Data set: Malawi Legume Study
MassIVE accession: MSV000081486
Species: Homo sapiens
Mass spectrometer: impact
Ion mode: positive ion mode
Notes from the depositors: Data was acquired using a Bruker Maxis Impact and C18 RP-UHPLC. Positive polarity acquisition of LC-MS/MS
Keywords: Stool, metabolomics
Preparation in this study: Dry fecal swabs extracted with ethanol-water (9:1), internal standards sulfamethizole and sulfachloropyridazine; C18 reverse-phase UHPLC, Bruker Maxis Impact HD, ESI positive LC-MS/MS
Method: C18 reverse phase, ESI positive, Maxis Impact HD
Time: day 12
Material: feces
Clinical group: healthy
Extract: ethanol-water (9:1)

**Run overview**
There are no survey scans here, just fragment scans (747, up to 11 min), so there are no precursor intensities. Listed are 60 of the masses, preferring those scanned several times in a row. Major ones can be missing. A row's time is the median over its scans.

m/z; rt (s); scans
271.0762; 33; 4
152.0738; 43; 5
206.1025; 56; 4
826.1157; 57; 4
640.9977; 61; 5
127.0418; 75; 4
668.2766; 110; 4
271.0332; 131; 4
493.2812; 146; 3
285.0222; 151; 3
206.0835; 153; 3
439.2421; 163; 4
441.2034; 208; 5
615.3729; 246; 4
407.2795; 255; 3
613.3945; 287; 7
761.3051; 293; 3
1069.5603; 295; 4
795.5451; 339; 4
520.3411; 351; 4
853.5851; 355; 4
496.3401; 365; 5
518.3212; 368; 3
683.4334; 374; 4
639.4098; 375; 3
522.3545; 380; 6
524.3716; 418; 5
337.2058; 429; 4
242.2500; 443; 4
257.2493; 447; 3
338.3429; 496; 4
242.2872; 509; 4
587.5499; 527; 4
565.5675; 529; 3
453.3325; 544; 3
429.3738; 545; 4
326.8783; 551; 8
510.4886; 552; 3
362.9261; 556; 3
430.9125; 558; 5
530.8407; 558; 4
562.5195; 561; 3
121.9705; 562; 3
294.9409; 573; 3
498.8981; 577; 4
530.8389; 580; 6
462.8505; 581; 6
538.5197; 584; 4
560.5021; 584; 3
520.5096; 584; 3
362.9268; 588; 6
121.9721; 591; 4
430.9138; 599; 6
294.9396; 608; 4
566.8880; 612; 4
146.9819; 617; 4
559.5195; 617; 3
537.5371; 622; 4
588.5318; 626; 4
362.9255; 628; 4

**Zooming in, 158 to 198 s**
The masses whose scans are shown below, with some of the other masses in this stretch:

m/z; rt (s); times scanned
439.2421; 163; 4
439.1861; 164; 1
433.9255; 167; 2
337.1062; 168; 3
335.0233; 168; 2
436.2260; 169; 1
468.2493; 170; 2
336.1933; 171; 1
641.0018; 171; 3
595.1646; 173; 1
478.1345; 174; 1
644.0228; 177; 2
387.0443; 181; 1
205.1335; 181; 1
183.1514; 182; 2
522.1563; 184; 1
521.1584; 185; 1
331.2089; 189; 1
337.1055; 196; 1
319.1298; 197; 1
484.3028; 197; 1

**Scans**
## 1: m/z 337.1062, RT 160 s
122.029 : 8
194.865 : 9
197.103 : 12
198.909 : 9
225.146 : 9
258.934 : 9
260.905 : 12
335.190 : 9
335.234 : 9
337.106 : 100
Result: Composition C18H18NaO5+; not identified further. This ion alone may not settle the call.

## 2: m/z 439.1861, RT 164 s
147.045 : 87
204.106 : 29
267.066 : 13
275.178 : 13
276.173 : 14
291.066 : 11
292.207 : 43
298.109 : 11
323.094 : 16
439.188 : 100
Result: Best ion formula, uncertain: C24H27N2O6+. This scan alone may not settle the call. Confidence 0.73.
Fragment ions: m/z 439.188 C24H27N2O6+ precursor | m/z 298.109 C17H16NO4+ loss of C7H11NO2 | m/z 292.207 C21H26N+ loss of C3HNO6 | m/z 291.066 C18H11O4+ loss of C6H16N2O2 | m/z 267.066 C16H11O4+ loss of C8H16N2O2 | m/z 147.045 C9H7O2+

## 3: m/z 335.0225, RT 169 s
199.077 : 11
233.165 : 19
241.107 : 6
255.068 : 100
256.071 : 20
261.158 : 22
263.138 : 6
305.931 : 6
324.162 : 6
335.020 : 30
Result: Best ion formula, uncertain: C15H11O7S+. This scan alone may not settle the call. Some main peaks are unassigned, so the spectrum may be mixed.

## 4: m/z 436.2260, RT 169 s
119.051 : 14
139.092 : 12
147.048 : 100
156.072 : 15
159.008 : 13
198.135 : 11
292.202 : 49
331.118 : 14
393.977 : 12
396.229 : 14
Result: Composition C25H30N3O4+; not identified further. This scan alone may not settle the call. Some main peaks are unassigned, so the spectrum may be mixed.

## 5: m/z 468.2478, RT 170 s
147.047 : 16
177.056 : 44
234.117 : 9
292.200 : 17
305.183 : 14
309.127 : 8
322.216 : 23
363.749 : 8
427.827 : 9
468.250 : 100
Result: Likely formula C26H33N3O5 ([M+H]+, ion C26H34N3O5+).

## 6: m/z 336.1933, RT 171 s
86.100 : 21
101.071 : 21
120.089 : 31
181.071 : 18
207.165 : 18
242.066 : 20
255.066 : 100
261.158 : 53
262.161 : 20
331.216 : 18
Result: Best ion formula, uncertain: C17H26N3O4+. This scan alone may not settle the call. Some main peaks are unassigned, so the spectrum may be mixed.

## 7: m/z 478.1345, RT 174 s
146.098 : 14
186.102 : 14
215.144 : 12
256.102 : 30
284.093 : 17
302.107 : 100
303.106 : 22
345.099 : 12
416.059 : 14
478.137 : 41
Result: Composition C22H24NO11+; not identified further. This scan alone may not settle the call.

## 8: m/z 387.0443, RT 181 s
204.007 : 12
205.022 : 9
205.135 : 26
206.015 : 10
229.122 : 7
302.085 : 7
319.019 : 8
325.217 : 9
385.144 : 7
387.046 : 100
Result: Composition C16H16N2NaO4S2+; not identified further. This ion alone may not settle the call.

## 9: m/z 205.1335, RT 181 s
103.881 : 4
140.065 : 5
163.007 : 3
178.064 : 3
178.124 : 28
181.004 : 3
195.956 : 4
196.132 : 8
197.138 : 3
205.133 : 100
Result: Best ion formula, uncertain: C12H17N2O+. This scan alone may not settle the call.

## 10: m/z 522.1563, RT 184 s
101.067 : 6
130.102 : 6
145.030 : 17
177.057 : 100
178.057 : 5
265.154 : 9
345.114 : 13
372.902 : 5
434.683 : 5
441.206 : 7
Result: Best ion formula, uncertain: C24H28NO12+. This scan alone may not settle the call. Confidence 0.75.
Fragment ions: m/z 345.114 C22H17O4+

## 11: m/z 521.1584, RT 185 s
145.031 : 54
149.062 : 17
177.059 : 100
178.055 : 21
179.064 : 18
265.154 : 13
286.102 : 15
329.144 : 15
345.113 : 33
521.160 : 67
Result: Likely formula C24H28N2O9S ([M+H]+, ion C24H29N2O9S+). This scan alone may not settle the call. Confidence 0.74.
Fragment ions: m/z 521.160 C24H29N2O9S+ precursor | m/z 265.154 C14H21N2O3+ | m/z 178.055 C6H12NO3S+ | m/z 177.059 C7H13O3S+ | m/z 149.062 C6H13O2S+ | m/z 145.031 C6H9O2S+

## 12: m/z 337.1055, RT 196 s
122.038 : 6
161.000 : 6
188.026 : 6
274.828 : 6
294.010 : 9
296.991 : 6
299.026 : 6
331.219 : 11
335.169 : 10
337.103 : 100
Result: Best ion formula, uncertain: C18H18NaO5+. This ion alone may not settle the call.

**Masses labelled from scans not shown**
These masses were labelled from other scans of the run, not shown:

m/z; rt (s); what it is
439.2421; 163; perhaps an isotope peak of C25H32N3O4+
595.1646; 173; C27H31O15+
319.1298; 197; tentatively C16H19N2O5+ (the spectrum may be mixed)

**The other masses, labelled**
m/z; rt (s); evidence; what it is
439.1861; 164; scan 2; tentatively C24H27N2O6+
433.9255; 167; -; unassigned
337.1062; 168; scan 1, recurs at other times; probably C18H18NaO5+ (perhaps background, or a peak's tail)
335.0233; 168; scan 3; tentatively C15H11O7S+ (the spectrum may be mixed)
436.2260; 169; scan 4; probably C25H30N3O4+ (the spectrum may be mixed)
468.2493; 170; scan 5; probably C26H33N3O5 [M+H]+
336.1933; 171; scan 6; tentatively C17H26N3O4+ (the spectrum may be mixed)
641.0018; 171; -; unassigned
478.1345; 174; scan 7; probably C22H24NO11+
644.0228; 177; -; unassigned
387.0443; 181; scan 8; probably C16H16N2NaO4S2+
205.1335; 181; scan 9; tentatively C12H17N2O+
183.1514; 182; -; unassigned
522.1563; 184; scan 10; tentatively C24H28NO12+
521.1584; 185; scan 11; probably C24H28N2O9S [M+H]+
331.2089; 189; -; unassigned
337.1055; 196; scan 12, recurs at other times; tentatively C18H18NaO5+ (perhaps background, or a peak's tail)
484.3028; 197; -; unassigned